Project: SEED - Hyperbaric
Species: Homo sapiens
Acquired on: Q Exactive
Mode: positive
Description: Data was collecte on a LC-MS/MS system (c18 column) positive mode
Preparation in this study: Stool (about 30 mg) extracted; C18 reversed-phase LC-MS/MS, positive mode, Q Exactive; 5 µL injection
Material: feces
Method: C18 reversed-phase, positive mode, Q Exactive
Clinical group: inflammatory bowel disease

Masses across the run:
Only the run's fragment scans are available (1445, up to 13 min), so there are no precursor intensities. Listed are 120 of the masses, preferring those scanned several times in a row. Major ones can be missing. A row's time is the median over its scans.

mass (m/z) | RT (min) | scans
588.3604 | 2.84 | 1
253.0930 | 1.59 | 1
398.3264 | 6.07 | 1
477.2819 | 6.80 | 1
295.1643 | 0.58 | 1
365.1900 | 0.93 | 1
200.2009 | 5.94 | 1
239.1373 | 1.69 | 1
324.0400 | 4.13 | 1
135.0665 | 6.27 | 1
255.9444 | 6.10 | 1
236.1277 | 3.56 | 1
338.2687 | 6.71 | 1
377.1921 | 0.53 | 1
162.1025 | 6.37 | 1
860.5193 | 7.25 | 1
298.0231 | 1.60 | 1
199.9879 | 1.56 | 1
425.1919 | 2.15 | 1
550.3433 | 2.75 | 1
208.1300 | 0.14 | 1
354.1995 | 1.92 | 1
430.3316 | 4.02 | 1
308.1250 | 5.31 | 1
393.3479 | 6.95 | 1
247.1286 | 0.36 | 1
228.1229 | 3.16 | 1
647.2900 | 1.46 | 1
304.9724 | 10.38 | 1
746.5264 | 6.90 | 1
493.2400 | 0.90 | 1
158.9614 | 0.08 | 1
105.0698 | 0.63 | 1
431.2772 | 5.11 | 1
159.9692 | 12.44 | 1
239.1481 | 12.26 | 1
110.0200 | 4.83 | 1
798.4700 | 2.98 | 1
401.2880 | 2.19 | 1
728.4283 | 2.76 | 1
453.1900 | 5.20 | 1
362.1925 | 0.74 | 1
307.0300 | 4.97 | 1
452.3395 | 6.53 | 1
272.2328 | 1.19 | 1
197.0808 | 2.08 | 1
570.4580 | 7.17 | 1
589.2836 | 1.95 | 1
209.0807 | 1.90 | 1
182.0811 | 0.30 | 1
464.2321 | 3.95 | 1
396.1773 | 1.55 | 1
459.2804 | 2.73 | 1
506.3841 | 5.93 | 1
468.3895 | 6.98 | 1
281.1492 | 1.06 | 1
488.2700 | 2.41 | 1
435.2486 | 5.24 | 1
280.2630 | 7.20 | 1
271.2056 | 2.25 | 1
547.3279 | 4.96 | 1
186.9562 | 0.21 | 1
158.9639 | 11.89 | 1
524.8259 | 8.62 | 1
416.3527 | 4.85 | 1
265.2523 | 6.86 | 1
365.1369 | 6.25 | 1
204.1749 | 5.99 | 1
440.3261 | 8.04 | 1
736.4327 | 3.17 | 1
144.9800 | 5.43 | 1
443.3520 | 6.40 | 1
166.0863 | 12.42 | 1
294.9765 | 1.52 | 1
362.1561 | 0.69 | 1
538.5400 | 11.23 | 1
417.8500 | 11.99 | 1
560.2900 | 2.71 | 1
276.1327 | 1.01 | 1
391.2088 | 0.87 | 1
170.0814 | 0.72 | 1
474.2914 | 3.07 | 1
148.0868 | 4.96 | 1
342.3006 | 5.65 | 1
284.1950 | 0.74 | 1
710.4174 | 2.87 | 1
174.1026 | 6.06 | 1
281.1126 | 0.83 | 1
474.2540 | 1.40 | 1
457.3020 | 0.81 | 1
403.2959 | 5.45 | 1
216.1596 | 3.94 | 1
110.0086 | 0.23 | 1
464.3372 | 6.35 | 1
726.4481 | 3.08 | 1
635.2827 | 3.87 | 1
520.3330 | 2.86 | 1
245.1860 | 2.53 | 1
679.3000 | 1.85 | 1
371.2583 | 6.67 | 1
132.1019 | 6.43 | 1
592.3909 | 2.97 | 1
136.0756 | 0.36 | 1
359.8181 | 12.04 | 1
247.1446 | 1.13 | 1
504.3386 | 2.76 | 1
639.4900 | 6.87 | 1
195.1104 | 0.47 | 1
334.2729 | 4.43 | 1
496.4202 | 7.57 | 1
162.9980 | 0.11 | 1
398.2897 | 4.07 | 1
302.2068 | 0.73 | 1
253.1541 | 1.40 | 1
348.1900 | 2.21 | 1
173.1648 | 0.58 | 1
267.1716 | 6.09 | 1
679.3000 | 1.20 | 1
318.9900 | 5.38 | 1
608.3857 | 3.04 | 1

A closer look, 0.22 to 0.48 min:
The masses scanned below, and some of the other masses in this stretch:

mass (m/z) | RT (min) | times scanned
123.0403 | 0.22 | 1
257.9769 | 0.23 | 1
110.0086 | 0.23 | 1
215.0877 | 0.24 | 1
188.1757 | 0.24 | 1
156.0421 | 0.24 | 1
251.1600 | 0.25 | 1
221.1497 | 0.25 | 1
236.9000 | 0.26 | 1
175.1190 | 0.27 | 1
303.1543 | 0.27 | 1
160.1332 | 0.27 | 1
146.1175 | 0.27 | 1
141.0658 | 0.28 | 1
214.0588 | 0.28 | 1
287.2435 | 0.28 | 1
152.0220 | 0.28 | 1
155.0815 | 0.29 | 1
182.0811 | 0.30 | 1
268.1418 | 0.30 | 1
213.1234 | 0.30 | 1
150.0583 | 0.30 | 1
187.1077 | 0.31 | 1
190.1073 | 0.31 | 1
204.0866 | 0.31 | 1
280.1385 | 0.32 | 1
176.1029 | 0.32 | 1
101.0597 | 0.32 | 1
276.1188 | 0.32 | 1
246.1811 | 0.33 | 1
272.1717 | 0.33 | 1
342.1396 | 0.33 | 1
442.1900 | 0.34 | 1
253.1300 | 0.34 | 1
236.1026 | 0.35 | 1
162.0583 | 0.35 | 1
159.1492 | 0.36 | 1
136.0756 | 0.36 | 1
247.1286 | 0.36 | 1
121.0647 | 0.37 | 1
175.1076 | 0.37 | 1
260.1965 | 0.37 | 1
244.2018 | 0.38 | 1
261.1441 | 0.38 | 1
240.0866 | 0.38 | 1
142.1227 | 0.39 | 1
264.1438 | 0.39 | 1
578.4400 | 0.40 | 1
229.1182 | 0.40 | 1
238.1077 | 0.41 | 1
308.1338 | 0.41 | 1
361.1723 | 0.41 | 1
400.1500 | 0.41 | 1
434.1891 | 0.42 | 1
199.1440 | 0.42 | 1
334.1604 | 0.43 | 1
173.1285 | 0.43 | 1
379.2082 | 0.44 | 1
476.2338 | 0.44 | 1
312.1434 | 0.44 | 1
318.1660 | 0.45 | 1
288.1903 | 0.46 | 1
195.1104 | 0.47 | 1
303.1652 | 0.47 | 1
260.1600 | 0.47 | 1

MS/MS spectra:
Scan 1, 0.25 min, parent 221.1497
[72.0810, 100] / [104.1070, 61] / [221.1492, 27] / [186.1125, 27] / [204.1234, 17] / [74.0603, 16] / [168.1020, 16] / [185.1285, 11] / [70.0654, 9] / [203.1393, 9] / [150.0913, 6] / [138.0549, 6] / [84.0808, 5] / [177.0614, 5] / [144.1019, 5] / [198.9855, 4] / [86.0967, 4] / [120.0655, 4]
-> Likely formula C9H20N2O4 ([M+H]+, ion C9H21N2O4+). (p = 0.93).
Ranked candidates for C9H20N2O4 [M+H]+: NCCCCNCC(=O)C(O)C(O)CO (in silico) 0.13 | NCCCCNCC1(O)OCC(O)C1O (in silico) 0.03 | something else 0.84
Fragment ions: 221.1492 = precursor | 204.1234 = C9H18NO4+ (loss of NH3) | 203.1393 = C9H19N2O3+ (loss of H2O) | 186.1125 = C9H16NO3+ (loss of H2O + NH3) | 185.1285 = C9H17N2O2+ (loss of 2 H2O) | 168.1020 = C9H14NO2+ (loss of 2 H2O + NH3) | 150.0913 = C9H12NO+ | 144.1019 = C7H14NO2+ (loss of C2H7NO2) | 120.0655 = C4H10NO3+ | 104.1070 = C5H14NO+ | 86.0967 = C5H12N+ | 84.0808 = C5H10N+ | 74.0603 = C3H8NO+ | 72.0810 = C4H10N+ | 70.0654 = C4H8N+

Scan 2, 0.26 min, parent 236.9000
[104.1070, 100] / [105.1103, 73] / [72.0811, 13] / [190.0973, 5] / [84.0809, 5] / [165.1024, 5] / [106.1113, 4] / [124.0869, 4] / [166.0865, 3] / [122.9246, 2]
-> Unassigned.

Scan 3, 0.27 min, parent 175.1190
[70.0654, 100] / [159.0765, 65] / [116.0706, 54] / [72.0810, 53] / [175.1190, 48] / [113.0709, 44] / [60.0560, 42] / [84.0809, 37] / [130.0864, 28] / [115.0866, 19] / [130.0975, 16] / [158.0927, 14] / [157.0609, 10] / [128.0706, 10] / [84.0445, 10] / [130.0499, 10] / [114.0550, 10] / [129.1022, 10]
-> The ion is C6H15N4O2+. Possibly formed in the source. (p = 1.00).
Fragment ions: 175.1190 = precursor | 158.0927 = C6H12N3O2+ (loss of NH3) | 130.0975 = C5H12N3O+ (loss of CH3NO) | 116.0706 = C5H10NO2+ (loss of CH5N3) | 115.0866 = C5H11N2O+ (loss of CH4N2O) | 114.0550 = C5H8NO2+ (loss of CH7N3) | 113.0709 = C5H9N2O+ (loss of CH6N2O) | 84.0809 = C5H10N+ (loss of CH5N3O2) | 84.0445 = C4H6NO+ (loss of C2H9N3O) | 72.0810 = C4H10N+ | 70.0654 = C4H8N+

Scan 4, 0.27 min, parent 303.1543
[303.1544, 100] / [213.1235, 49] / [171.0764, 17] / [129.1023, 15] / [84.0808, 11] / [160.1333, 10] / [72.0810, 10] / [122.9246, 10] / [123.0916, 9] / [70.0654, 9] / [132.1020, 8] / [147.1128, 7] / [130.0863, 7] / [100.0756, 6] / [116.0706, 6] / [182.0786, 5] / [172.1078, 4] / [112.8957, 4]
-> Precursor loses C6H12O6 to 123.0916, C8H13NO5 to 100.0756. Candidate ion formulas, none certain: C13H23N2O6+, score 0.83. The first would be C13H22N2O6 as [M+H]+. Under C13H23N2O6+: fragment formulas: 213.1235 C10H17N2O3+, 171.0764 C7H11N2O3+, 160.1333 C8H18NO2+, 147.1128 C6H15N2O2+, 132.1020 C6H14NO2+, 130.0863 C6H12NO2+, 129.1023 C6H13N2O+, 123.0916 C7H11N2+, 116.0706 C5H10NO2+, 100.0756 C5H10NO+, 84.0808 C5H10N+, 72.0810 C4H10N+, 70.0654 C4H8N+.

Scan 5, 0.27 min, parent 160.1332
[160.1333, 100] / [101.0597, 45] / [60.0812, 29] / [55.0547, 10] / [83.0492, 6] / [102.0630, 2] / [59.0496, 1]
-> The ion is C8H18NO2+. (p = 1.00).
Fragment ions: 160.1333 = precursor | 101.0597 = C5H9O2+ (loss of C3H9N) | 83.0492 = C5H7O+ | 60.0812 = C3H10N+ | 55.0547 = C4H7+

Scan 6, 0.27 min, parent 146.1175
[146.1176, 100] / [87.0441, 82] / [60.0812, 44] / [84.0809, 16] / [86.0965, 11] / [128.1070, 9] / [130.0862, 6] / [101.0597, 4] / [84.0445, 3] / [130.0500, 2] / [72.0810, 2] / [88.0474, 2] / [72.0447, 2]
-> The ion is C7H16NO2+. (p = 1.00).
Fragment ions: 146.1176 = precursor | 130.0862 = C6H12NO2+ (loss of CH4) | 128.1070 = C7H14NO+ (loss of H2O) | 101.0597 = C5H9O2+ (loss of C2H7N) | 87.0441 = C4H7O2+ (loss of C3H9N) | 86.0965 = C5H12N+ (loss of C2H4O2) | 84.0809 = C5H10N+ (loss of C2H6O2) | 60.0812 = C3H10N+ (loss of C4H6O2)

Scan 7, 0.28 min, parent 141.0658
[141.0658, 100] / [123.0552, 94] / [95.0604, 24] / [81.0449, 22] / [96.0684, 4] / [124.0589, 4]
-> The ion is C6H9N2O2+. (p = 1.00). Class: Azoles.
Fragment ions: 141.0658 = precursor | 123.0552 = C6H7N2O+ (loss of H2O) | 95.0604 = C5H7N2+ (loss of CH2O2) | 81.0449 = C4H5N2+ (loss of C2H4O2)

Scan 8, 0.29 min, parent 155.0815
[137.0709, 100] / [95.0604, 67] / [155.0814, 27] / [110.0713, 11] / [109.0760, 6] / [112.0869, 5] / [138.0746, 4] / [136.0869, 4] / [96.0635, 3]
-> Likely formula C7H10N2O2 ([M+H]+, ion C7H11N2O2+). (p = 0.99).
Ranked candidates for C7H10N2O2 [M+H]+: 3-(1-methylimidazol-4-yl)propanoic acid, Cn1cnc(CCC(=O)O)c1 0.10 | something else 0.90
Fragment ions: 155.0814 = precursor | 137.0709 = C7H9N2O+ (loss of H2O) | 109.0760 = C6H9N2+ (loss of CH2O2) | 95.0604 = C5H7N2+ (loss of C2H4O2)

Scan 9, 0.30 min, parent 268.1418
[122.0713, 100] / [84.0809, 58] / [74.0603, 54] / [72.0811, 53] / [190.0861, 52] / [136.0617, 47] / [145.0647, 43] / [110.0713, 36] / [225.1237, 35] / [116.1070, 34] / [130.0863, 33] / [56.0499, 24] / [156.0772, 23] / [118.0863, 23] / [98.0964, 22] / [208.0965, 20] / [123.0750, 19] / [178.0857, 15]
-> Likely formula C11H17N5O3 ([M+H]+, ion C11H18N5O3+). A better scan would help confirm this. (p = 0.72).
Fragment ions: 156.0772 = C6H10N3O2+ | 136.0617 = C5H6N5+ | 130.0863 = C6H12NO2+ | 122.0713 = C6H8N3+ | 118.0863 = C5H12NO2+ | 116.1070 = C6H14NO+ | 110.0713 = C5H8N3+ | 98.0964 = C6H12N+ | 84.0809 = C5H10N+ | 74.0603 = C3H8NO+ | 72.0811 = C4H10N+ | 56.0499 = C3H6N+

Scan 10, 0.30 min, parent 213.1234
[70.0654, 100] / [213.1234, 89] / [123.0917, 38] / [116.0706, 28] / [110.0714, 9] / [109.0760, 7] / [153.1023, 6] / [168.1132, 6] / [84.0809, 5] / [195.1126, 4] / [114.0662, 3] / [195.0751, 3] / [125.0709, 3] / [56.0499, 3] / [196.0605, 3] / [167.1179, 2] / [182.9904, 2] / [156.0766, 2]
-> The ion is C10H17N2O3+. (p = 1.00). Class: Carboxylic acids and derivatives.
Fragment ions: 213.1234 = precursor | 153.1023 = C8H13N2O+ (loss of C2H4O2) | 123.0917 = C7H11N2+ (loss of C3H6O3) | 116.0706 = C5H10NO2+ (loss of C5H7NO) | 109.0760 = C6H9N2+ | 84.0809 = C5H10N+ | 70.0654 = C4H8N+

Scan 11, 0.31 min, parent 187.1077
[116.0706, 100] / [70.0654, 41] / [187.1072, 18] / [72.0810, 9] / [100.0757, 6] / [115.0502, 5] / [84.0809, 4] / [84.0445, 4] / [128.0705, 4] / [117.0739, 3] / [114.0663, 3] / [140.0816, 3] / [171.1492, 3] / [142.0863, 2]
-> Likely formula C8H14N2O3 ([M+H]+, ion C8H15N2O3+). (p = 0.97). Class: Carboxylic acids and derivatives.
Ranked candidates for C8H14N2O3 [M+H]+: Alanyl-proline, CC(N)C(=O)N1CCCC1C(=O)O 0.47 | 1-[2-(methylamino)acetyl]pyrrolidine-2-carboxylic acid, CNCC(=O)N1CCCC1C(=O)O 0.04 | something else 0.49
Fragment ions: 187.1072 = precursor | 128.0705 = C6H10NO2+ (loss of C2H5NO) | 116.0706 = C5H10NO2+ (loss of C3H5NO) | 115.0502 = C4H7N2O2+ (loss of C4H8O) | 100.0757 = C5H10NO+ (loss of C3H5NO2) | 84.0809 = C5H10N+ | 84.0445 = C4H6NO+ | 72.0810 = C4H10N+ | 70.0654 = C4H8N+

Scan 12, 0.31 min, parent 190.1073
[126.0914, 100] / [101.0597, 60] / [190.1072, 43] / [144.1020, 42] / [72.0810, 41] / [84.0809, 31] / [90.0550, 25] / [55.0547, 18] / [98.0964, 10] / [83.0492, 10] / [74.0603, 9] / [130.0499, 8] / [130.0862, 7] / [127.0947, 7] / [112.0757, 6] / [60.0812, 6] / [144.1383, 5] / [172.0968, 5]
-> The ion is C8H16NO4+. A better scan would help confirm this. (p = 0.97).
Fragment ions: 190.1072 = precursor | 172.0968 = C8H14NO3+ (loss of H2O) | 144.1020 = C7H14NO2+ (loss of CH2O2) | 130.0862 = C6H12NO2+ (loss of C2H4O2) | 130.0499 = C5H8NO3+ (loss of C3H8O) | 126.0914 = C7H12NO+ (loss of CH2O2 + H2O) | 112.0757 = C6H10NO+ (loss of C2H6O3) | 101.0597 = C5H9O2+ (loss of C3H7NO2) | 98.0964 = C6H12N+ (loss of C2H4O4) | 90.0550 = C3H8NO2+ | 84.0809 = C5H10N+ | 83.0492 = C5H7O+ | 74.0603 = C3H8NO+ | 72.0810 = C4H10N+ | 60.0812 = C3H10N+ | 55.0547 = C4H7+

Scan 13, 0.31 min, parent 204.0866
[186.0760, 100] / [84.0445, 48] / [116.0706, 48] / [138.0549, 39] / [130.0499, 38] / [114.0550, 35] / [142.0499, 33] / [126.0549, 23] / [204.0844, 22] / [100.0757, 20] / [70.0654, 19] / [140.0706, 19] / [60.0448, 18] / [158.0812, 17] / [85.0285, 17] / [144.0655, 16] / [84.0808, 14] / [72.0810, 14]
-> The ion is C8H14NO5+. (p = 1.00). Class: Carboxylic acids and derivatives.
Fragment ions: 204.0844 = precursor | 186.0760 = C8H12NO4+ (loss of H2O) | 158.0812 = C7H12NO3+ (loss of CH2O2) | 144.0655 = C6H10NO3+ (loss of C2H4O2) | 142.0499 = C6H8NO3+ (loss of C2H6O2) | 140.0706 = C7H10NO2+ (loss of CH2O2 + H2O) | 138.0549 = C7H8NO2+ | 130.0499 = C5H8NO3+ (loss of C3H6O2) | 126.0549 = C6H8NO2+ (loss of C2H6O3) | 116.0706 = C5H10NO2+ (loss of C3H4O3) | 114.0550 = C5H8NO2+ (loss of C3H6O3) | 100.0757 = C5H10NO+ | 85.0285 = C4H5O2+ | 84.0808 = C5H10N+ | 84.0445 = C4H6NO+ | 72.0810 = C4H10N+ | 70.0654 = C4H8N+ | 60.0448 = C2H6NO+

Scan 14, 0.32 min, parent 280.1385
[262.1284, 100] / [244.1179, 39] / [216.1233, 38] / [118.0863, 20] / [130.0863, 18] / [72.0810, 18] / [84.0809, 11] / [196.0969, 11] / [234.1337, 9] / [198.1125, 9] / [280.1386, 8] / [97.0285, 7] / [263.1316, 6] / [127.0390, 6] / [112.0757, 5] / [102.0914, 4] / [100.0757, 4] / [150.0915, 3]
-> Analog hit: a known compound | CC(C)(C)C(N)C(=O)OCC(=O)C(O)C(O)C(O)CO | [M+H]+ | delta -14.0157 | -CH2. Ion C11H22NO7+, neutral C11H21NO7. The formula is firmer than the structure.
Fragment ions: 280.1386 = precursor | 262.1284 = C11H20NO6+ (loss of H2O) | 244.1179 = C11H18NO5+ (loss of 2 H2O) | 234.1337 = C10H20NO5+ (loss of CH2O2) | 216.1233 = C10H18NO4+ (loss of CH2O2 + H2O) | 198.1125 = C10H16NO3+ | 196.0969 = C10H14NO3+ | 150.0915 = C9H12NO+ | 130.0863 = C6H12NO2+ | 118.0863 = C5H12NO2+ | 102.0914 = C5H12NO+ | 97.0285 = C5H5O2+ | 84.0809 = C5H10N+ | 72.0810 = C4H10N+

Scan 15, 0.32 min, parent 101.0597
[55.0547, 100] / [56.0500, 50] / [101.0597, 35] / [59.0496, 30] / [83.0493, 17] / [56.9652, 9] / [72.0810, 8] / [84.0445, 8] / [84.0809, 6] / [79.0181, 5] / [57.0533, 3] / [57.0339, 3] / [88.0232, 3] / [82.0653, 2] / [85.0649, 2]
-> Likely formula C5H8O2 ([M+H]+, ion C5H9O2+). (p = 0.98).
Ranked candidates for C5H8O2 [M+H]+: 5-valerolactone, O=C1CCCCO1 0.25 | 4-pentenoic acid, C=CCCC(=O)O 0.05 | Gamma-Valerolactone, CC1CCC(=O)O1 0.05 | Glutaraldehyde, O=CCCCC=O 0.03 | something else 0.62
Fragment ions: 101.0597 = precursor | 83.0493 = C5H7O+ (loss of H2O) | 59.0496 = C3H7O+ (loss of C2H2O) | 55.0547 = C4H7+ (loss of CH2O2)

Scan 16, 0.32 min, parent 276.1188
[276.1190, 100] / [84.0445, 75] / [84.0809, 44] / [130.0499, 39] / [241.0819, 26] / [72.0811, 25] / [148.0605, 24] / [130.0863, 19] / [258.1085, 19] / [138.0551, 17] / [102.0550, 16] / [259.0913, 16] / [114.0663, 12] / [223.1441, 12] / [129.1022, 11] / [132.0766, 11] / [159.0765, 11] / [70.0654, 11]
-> The ion is C10H18N3O6+. (p = 1.00). Class: Carboxylic acids and derivatives.
Fragment ions: 276.1190 = precursor | 259.0913 = C10H15N2O6+ (loss of NH3) | 258.1085 = C10H16N3O5+ (loss of H2O) | 241.0819 = C10H13N2O5+ (loss of H2O + NH3) | 159.0765 = C6H11N2O3+ | 148.0605 = C5H10NO4+ | 138.0551 = C7H8NO2+ | 132.0766 = C4H10N3O2+ | 130.0863 = C6H12NO2+ | 130.0499 = C5H8NO3+ | 129.1022 = C6H13N2O+ | 114.0663 = C4H8N3O+ | 102.0550 = C4H8NO2+ | 84.0809 = C5H10N+ | 84.0445 = C4H6NO+ | 72.0811 = C4H10N+ | 70.0654 = C4H8N+

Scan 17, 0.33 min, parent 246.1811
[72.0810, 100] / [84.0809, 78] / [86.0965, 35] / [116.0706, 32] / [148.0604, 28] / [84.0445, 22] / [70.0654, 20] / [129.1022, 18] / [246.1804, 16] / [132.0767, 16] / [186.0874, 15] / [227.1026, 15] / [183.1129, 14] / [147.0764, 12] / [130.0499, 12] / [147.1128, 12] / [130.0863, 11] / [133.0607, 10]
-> Likely formula C11H23N3O3 ([M+H]+, ion C11H24N3O3+). (p = 0.96). Class: Carboxylic acids and derivatives.
Ranked candidates for C11H23N3O3 [M+H]+: N8-succinylspermidine, NCCCNCCCCNC(=O)CCC(=O)O 0.45 | something else 0.55
Fragment ions: 246.1804 = precursor | 183.1129 = C9H15N2O2+ | 147.1128 = C6H15N2O2+ (loss of C5H9NO) | 147.0764 = C5H11N2O3+ (loss of C6H13N) | 133.0607 = C4H9N2O3+ | 132.0767 = C4H10N3O2+ | 130.0863 = C6H12NO2+ | 130.0499 = C5H8NO3+ | 129.1022 = C6H13N2O+ | 116.0706 = C5H10NO2+ | 86.0965 = C5H12N+ | 84.0809 = C5H10N+ | 84.0445 = C4H6NO+ | 72.0810 = C4H10N+ | 70.0654 = C4H8N+

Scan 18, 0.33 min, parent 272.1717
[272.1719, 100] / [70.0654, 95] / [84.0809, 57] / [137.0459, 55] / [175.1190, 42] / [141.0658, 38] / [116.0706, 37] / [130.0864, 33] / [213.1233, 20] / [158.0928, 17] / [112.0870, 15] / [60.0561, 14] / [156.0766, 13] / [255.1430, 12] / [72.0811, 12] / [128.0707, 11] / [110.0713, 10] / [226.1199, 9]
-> Likely formula C11H21N5O3 ([M+H]+, ion C11H22N5O3+). (p = 0.93). Class: Carboxylic acids and derivatives.
Ranked candidates for C11H21N5O3 [M+H]+: NC(N)=NCCCC(N)C(=O)N1CCCC1C(=O)O 0.26 | Prolylarginine, N=C(N)NCCCC(NC(=O)C1CCCN1)C(=O)O 0.11 | something else 0.63
Fragment ions: 272.1719 = precursor | 213.1233 = C10H17N2O3+ (loss of CH5N3) | 175.1190 = C6H15N4O2+ (loss of C5H7NO) | 158.0928 = C6H12N3O2+ | 156.0766 = C6H10N3O2+ | 141.0658 = C6H9N2O2+ | 137.0459 = C5H5N4O+ | 130.0864 = C6H12NO2+ | 128.0707 = C6H10NO2+ | 116.0706 = C5H10NO2+ | 112.0870 = C5H10N3+ | 110.0713 = C5H8N3+ | 84.0809 = C5H10N+ | 72.0811 = C4H10N+ | 70.0654 = C4H8N+

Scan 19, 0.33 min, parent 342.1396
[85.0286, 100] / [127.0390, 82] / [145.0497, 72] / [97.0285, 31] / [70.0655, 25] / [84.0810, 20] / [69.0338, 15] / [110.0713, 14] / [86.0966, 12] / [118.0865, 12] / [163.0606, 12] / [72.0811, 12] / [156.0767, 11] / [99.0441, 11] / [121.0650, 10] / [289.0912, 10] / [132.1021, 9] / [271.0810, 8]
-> The ion is C12H24NO10+. (p = 1.00).
Fragment ions: 289.0912 = C12H17O8+ (loss of 2 H2O + NH3) | 271.0810 = C12H15O7+ | 163.0606 = C6H11O5+ | 145.0497 = C6H9O4+ | 127.0390 = C6H7O3+ | 121.0650 = C8H9O+ | 99.0441 = C5H7O2+ | 97.0285 = C5H5O2+ | 85.0286 = C4H5O2+ | 69.0338 = C4H5O+

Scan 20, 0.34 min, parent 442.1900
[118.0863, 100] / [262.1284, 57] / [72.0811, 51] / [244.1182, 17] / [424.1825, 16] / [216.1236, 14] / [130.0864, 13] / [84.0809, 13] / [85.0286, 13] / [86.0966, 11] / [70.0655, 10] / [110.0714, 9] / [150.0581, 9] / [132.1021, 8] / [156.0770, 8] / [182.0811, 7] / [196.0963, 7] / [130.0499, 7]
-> Likely formula C17H31NO12 ([M+H]+, ion C17H32NO12+). (p = 0.95).
Fragment ions: 424.1825 = C17H30NO11+ (loss of H2O) | 262.1284 = C11H20NO6+ | 244.1182 = C11H18NO5+ | 216.1236 = C10H18NO4+ | 196.0963 = C10H14NO3+ | 182.0811 = C9H12NO3+ | 132.1021 = C6H14NO2+ | 130.0864 = C6H12NO2+ | 130.0499 = C5H8NO3+ | 118.0863 = C5H12NO2+ | 86.0966 = C5H12N+ | 85.0286 = C4H5O2+ | 84.0809 = C5H10N+ | 72.0811 = C4H10N+ | 70.0655 = C4H8N+

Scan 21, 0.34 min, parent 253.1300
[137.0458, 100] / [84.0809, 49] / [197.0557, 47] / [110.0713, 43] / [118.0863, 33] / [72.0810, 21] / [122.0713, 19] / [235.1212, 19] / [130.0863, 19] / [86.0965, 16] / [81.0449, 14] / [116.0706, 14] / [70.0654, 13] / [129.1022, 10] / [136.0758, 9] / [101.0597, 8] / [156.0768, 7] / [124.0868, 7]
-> Tentatively Histidylproline, NC(Cc1c[nH]cn1)C(=O)N1CCCC1C(=O)O or a related isomer (C11H16N4O3, [M+H]+). (p = 0.56). Class: Carboxylic acids and derivatives.
Ranked candidates for C11H16N4O3 [M+H]+: Histidylproline, NC(Cc1c[nH]cn1)C(=O)N1CCCC1C(=O)O 0.32 | Pro-His, O=C(O)C(Cc1cnc[nH]1)NC(=O)C1CCCN1 0.09 | something else 0.59
Fragment ions: 156.0768 = C6H10N3O2+ (loss of C5H7NO) | 137.0458 = C5H5N4O+ | 136.0758 = C8H10NO+ | 130.0863 = C6H12NO2+ | 129.1022 = C6H13N2O+ | 124.0868 = C6H10N3+ | 122.0713 = C6H8N3+ | 118.0863 = C5H12NO2+ | 116.0706 = C5H10NO2+ | 110.0713 = C5H8N3+ | 101.0597 = C5H9O2+ | 86.0965 = C5H12N+ | 84.0809 = C5H10N+ | 81.0449 = C4H5N2+ | 72.0810 = C4H10N+ | 70.0654 = C4H8N+

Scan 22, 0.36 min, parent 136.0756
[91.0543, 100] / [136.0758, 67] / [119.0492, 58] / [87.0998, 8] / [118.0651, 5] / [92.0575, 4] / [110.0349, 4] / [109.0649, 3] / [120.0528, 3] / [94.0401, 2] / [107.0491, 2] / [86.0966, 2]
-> The ion is C8H10NO+. Possibly formed in the source. (p = 1.00).
Fragment ions: 136.0758 = precursor | 119.0492 = C8H7O+ (loss of NH3) | 118.0651 = C8H8N+ (loss of H2O) | 91.0543 = C7H7+ (loss of CH3NO)

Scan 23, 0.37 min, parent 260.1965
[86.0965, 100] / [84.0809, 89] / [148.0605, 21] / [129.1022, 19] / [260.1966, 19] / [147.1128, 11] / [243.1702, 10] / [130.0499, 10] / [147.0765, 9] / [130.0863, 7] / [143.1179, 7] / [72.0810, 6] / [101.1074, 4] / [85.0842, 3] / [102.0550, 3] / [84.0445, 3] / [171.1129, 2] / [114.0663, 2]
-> Likely formula C12H25N3O3 ([M+H]+, ion C12H26N3O3+). (p = 0.99). Class: Carboxylic acids and derivatives.
Ranked candidates for C12H25N3O3 [M+H]+: isoleucyl-lysine, CCC(C)C(N)C(=O)NC(CCCCN)C(=O)O 0.17 | leucyllysine, CC(C)CC(N)C(=O)NC(CCCCN)C(=O)O 0.10 | H-Lys-Leu-OH, CC(C)CC(NC(=O)C(N)CCCCN)C(=O)O 0.04 | Lysyl-Isoleucine, CCC(C)C(NC(=O)C(N)CCCCN)C(=O)O 0.04 | something else 0.65
Fragment ions: 260.1966 = precursor | 243.1702 = C12H23N2O3+ (loss of NH3) | 147.1128 = C6H15N2O2+ | 147.0765 = C5H11N2O3+ | 143.1179 = C7H15N2O+ | 130.0863 = C6H12NO2+ | 130.0499 = C5H8NO3+ | 129.1022 = C6H13N2O+ | 101.1074 = C5H13N2+ | 86.0965 = C5H12N+ | 84.0809 = C5H10N+ | 72.0810 = C4H10N+

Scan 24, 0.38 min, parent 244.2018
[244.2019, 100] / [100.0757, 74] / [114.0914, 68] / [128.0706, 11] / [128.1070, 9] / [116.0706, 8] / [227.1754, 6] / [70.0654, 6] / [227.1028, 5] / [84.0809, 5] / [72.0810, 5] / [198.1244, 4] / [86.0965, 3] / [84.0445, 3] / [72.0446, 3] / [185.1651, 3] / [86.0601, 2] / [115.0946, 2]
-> The ion is C12H26N3O2+. (p = 1.00). Class: Carboxylic acids and derivatives.
Fragment ions: 244.2019 = precursor | 227.1754 = C12H23N2O2+ (loss of NH3) | 128.1070 = C7H14NO+ | 128.0706 = C6H10NO2+ | 116.0706 = C5H10NO2+ | 114.0914 = C6H12NO+ | 100.0757 = C5H10NO+ | 86.0965 = C5H12N+ | 84.0809 = C5H10N+ | 72.0810 = C4H10N+ | 70.0654 = C4H8N+

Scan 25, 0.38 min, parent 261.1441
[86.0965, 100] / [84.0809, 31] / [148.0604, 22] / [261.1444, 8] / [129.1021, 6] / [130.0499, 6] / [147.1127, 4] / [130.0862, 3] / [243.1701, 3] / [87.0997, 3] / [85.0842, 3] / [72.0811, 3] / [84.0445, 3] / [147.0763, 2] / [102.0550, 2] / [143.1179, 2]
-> [M+H]+, C11H20N2O5, O=C(NC(CCC(=O)O)C(=O)O)C(N)CC(C)C, Leu-Glu [level 2] A positional isomer or stereoisomer could give the same spectrum. (Organic acids and derivatives > Carboxylic acids and derivatives).
Fragment ions: 261.1444 = precursor | 148.0604 = C5H10NO4+ | 147.1127 = C6H15N2O2+ | 147.0763 = C5H11N2O3+ | 143.1179 = C7H15N2O+ | 130.0862 = C6H12NO2+ | 130.0499 = C5H8NO3+ | 129.1021 = C6H13N2O+ | 102.0550 = C4H8NO2+ | 86.0965 = C5H12N+ | 84.0809 = C5H10N+ | 84.0445 = C4H6NO+ | 72.0811 = C4H10N+

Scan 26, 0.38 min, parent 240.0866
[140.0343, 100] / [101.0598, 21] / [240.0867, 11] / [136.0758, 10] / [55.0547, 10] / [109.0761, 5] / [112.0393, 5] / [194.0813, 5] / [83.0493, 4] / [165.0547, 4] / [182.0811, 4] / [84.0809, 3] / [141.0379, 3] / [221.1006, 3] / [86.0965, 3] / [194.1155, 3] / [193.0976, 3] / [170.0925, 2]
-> Likely formula C11H13NO5 ([M+H]+, ion C11H14NO5+). (p = 0.97). Class: Pyridines and derivatives.
Fragment ions: 240.0867 = precursor | 194.0813 = C10H12NO3+ (loss of CH2O2) | 140.0343 = C6H6NO3+ | 136.0758 = C8H10NO+ | 112.0393 = C5H6NO2+ | 101.0598 = C5H9O2+ | 83.0493 = C5H7O+ | 55.0547 = C4H7+

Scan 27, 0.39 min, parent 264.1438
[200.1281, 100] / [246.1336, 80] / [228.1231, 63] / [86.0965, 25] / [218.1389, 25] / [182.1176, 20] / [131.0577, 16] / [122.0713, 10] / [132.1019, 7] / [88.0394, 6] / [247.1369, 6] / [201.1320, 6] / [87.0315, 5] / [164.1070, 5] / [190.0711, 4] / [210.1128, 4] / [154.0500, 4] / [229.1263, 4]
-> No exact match. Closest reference: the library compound, CC(C)CC(NC(C=O)C(O)C(O)C(O)CO)C(=O)O ([M+H]+ 294.1547), shifted by -30.0106 (-CH2O). Formula C11H21NO6, [M+H]+. Treat the relationship as a lead only.
Fragment ions: 246.1336 = C11H20NO5+ (loss of H2O) | 228.1231 = C11H18NO4+ (loss of 2 H2O) | 218.1389 = C10H20NO4+ (loss of CH2O2) | 210.1128 = C11H16NO3+ (loss of 3 H2O) | 200.1281 = C10H18NO3+ (loss of CH2O2 + H2O) | 190.0711 = C7H12NO5+ (loss of C4H10O) | 182.1176 = C10H16NO2+ | 164.1070 = C10H14NO+ | 132.1019 = C6H14NO2+ | 88.0394 = C3H6NO2+ | 86.0965 = C5H12N+

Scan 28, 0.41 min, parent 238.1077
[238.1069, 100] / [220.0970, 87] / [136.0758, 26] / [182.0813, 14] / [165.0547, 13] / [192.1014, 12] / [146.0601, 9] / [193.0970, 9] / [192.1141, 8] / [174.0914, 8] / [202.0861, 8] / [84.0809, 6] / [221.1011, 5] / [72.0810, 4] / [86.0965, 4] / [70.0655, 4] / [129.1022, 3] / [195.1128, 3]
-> [M+H]+ of C12H15NO4; probably 3-(4-hydroxyphenyl)-2-(propanoylamino)propanoic acid, CCC(=O)NC(Cc1ccc(O)cc1)C(=O)O or a near isomer. (p = 0.74). Class: Carboxylic acids and derivatives.
Ranked candidates for C12H15NO4 [M+H]+: 3-(4-hydroxyphenyl)-2-(propanoylamino)propanoic acid, CCC(=O)NC(Cc1ccc(O)cc1)C(=O)O 0.48 | something else 0.52
Fragment ions: 238.1069 = precursor | 220.0970 = C12H14NO3+ (loss of H2O) | 202.0861 = C12H12NO2+ (loss of 2 H2O) | 192.1014 = C11H14NO2+ (loss of CH2O2) | 182.0813 = C9H12NO3+ (loss of C3H4O) | 174.0914 = C11H12NO+ (loss of CH2O2 + H2O) | 165.0547 = C9H9O3+ (loss of C3H7NO) | 146.0601 = C9H8NO+ (loss of C3H8O3) | 136.0758 = C8H10NO+ | 86.0965 = C5H12N+ | 84.0809 = C5H10N+ | 72.0810 = C4H10N+ | 70.0655 = C4H8N+

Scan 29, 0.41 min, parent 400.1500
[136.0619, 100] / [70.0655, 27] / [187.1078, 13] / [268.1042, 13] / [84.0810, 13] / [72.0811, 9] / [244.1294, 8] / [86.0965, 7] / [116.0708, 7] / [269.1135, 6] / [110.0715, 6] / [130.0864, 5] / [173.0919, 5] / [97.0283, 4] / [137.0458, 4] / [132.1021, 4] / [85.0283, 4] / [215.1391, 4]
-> Low-mass fragments fit 136.0619 C5H6N5+, 130.0864 C6H12NO2+, 116.0708 C5H10NO2+, 86.0965 C5H12N+, 84.0810 C5H10N+, 72.0811 C4H10N+, 70.0655 C4H8N+. Possible markers: 136.0619 (protonated adenine), 70.0655 (proline immonium).

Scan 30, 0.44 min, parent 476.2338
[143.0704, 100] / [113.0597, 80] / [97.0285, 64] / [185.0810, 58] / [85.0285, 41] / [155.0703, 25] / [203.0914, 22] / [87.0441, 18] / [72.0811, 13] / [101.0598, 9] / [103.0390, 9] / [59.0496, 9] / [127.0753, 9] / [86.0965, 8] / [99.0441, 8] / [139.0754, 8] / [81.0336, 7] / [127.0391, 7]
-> Likely formula C18H34O13 ([M+NH4]+, ion C18H38NO13+). (p = 0.87).
Fragment ions: 203.0914 = C9H15O5+ | 185.0810 = C9H13O4+ | 155.0703 = C8H11O3+ | 143.0704 = C7H11O3+ | 139.0754 = C8H11O2+ | 127.0753 = C7H11O2+ | 127.0391 = C6H7O3+ | 113.0597 = C6H9O2+ | 103.0390 = C4H7O3+ | 101.0598 = C5H9O2+ | 99.0441 = C5H7O2+ | 97.0285 = C5H5O2+ | 87.0441 = C4H7O2+ | 85.0285 = C4H5O2+ | 81.0336 = C5H5O+ | 59.0496 = C3H7O+

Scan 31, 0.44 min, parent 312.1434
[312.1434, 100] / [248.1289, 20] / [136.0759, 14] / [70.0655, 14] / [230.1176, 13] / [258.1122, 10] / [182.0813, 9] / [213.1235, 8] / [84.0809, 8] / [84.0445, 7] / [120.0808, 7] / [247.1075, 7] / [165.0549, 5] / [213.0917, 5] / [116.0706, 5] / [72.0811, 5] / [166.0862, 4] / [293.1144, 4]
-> Likely formula C15H21NO6 ([M+H]+, ion C15H22NO6+). (p = 0.75).
Ranked candidates for C15H21NO6 [M+H]+: Domoic acid, CC(=CC=CC(C)C(=O)O)C1CNC(C(=O)O)C1CC(=O)O 0.13 | something else 0.87
Fragment ions: 312.1434 = precursor | 258.1122 = C15H16NO3+ (loss of 3 H2O) | 248.1289 = C14H18NO3+ (loss of CH2O2 + H2O) | 230.1176 = C14H16NO2+ | 213.0917 = C14H13O2+ | 182.0813 = C9H12NO3+ | 166.0862 = C9H12NO2+ | 165.0549 = C9H9O3+ | 136.0759 = C8H10NO+ | 120.0808 = C8H10N+ | 116.0706 = C5H10NO2+ | 84.0809 = C5H10N+ | 84.0445 = C4H6NO+ | 72.0811 = C4H10N+ | 70.0655 = C4H8N+

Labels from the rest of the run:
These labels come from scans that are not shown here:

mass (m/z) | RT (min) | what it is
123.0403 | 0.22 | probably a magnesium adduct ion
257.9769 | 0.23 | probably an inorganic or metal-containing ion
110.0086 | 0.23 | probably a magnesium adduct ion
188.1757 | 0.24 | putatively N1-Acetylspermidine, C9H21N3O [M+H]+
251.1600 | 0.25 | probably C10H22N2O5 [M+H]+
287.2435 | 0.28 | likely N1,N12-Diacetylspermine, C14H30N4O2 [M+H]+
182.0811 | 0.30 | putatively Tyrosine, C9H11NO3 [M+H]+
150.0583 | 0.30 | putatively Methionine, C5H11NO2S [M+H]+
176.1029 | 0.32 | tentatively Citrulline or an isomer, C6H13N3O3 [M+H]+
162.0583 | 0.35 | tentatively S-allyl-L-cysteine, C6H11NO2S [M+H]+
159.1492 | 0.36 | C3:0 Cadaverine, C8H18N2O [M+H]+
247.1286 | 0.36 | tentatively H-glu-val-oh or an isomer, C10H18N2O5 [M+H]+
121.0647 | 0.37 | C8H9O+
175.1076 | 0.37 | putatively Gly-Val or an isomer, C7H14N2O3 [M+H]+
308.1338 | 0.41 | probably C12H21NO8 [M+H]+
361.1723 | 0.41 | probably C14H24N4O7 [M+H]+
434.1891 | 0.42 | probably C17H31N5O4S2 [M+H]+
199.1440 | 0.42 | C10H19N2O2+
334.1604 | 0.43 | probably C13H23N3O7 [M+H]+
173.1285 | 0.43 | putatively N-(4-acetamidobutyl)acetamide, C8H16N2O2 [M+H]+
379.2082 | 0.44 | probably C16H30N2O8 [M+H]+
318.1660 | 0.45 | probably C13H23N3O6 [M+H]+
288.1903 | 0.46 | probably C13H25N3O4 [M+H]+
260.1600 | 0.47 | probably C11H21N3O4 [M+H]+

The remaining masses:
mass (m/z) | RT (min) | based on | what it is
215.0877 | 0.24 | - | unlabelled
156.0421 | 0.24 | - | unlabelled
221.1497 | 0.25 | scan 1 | probably C9H20N2O4 [M+H]+
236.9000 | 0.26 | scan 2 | unlabelled
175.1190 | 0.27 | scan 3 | C6H15N4O2+
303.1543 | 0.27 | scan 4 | unlabelled
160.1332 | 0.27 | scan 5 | C8H18NO2+
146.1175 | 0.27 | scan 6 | C7H16NO2+
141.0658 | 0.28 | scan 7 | C6H9N2O2+
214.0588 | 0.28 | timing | probably [M+K]+ of the molecule that gives 176.1029 (tentatively Citrulline or an isomer)
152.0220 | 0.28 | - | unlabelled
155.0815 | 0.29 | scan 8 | probably C7H10N2O2 [M+H]+
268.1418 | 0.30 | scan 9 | probably C11H17N5O3 [M+H]+
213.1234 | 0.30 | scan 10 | C10H17N2O3+
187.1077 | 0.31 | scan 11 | probably C8H14N2O3 [M+H]+
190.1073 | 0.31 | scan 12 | probably C8H16NO4+
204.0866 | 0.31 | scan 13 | C8H14NO5+
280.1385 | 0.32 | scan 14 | probably C11H21NO7 [M+H]+
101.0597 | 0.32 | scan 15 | probably C5H8O2 [M+H]+
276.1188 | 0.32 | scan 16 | C10H18N3O6+
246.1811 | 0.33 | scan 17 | probably C11H23N3O3 [M+H]+
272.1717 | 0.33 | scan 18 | probably C11H21N5O3 [M+H]+
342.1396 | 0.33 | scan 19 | C12H24NO10+
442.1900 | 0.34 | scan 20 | probably C17H31NO12 [M+H]+
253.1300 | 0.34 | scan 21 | tentatively Histidylproline or an isomer, C11H16N4O3 [M+H]+
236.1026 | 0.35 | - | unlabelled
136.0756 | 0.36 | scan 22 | C8H10NO+
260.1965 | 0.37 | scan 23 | probably C12H25N3O3 [M+H]+
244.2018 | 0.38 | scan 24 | C12H26N3O2+
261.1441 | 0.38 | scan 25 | putatively Leu-Glu or an isomer, C11H20N2O5 [M+H]+
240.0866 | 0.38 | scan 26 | probably C11H13NO5 [M+H]+
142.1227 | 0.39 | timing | probably [M+H-NH3]+ of the molecule that gives 159.1492 (C3:0 Cadaverine)
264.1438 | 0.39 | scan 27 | probably C11H21NO6 [M+H]+
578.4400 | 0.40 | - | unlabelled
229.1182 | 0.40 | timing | probably [M+H-H2O]+ of the molecule that gives 247.1286 (tentatively H-glu-val-oh or an isomer)
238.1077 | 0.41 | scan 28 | likely 3-(4-hydroxyphenyl)-2-(propanoylamino)propanoic acid or an isomer, C12H15NO4 [M+H]+
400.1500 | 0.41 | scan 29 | unlabelled
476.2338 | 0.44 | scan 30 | probably C18H34O13 [M+NH4]+
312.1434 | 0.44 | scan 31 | probably C15H21NO6 [M+H]+
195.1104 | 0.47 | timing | probably [M+Na]+ of the molecule that gives 173.1285 (putatively N-(4-acetamidobutyl)acetamide)
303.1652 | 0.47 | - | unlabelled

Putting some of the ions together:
- At 0.32 min, 2 masses probably come from one molecule, tentatively Citrulline or an isomer (C6H13N3O3): 176.1029 [M+H]+ and 214.0588 [M+K]+.
- At 0.36 min, 2 masses probably come from one molecule, C3:0 Cadaverine (C8H18N2O): 159.1492 [M+H]+ and 142.1227 [M+H-NH3]+.
- At 0.36 min, 2 masses probably come from one molecule, tentatively H-glu-val-oh or an isomer (C10H18N2O5): 247.1286 [M+H]+ and 229.1182 [M+H-H2O]+.
- At 0.43 min, 2 masses probably come from one molecule, putatively N-(4-acetamidobutyl)acetamide (C8H16N2O2): 173.1285 [M+H]+ and 195.1104 [M+Na]+.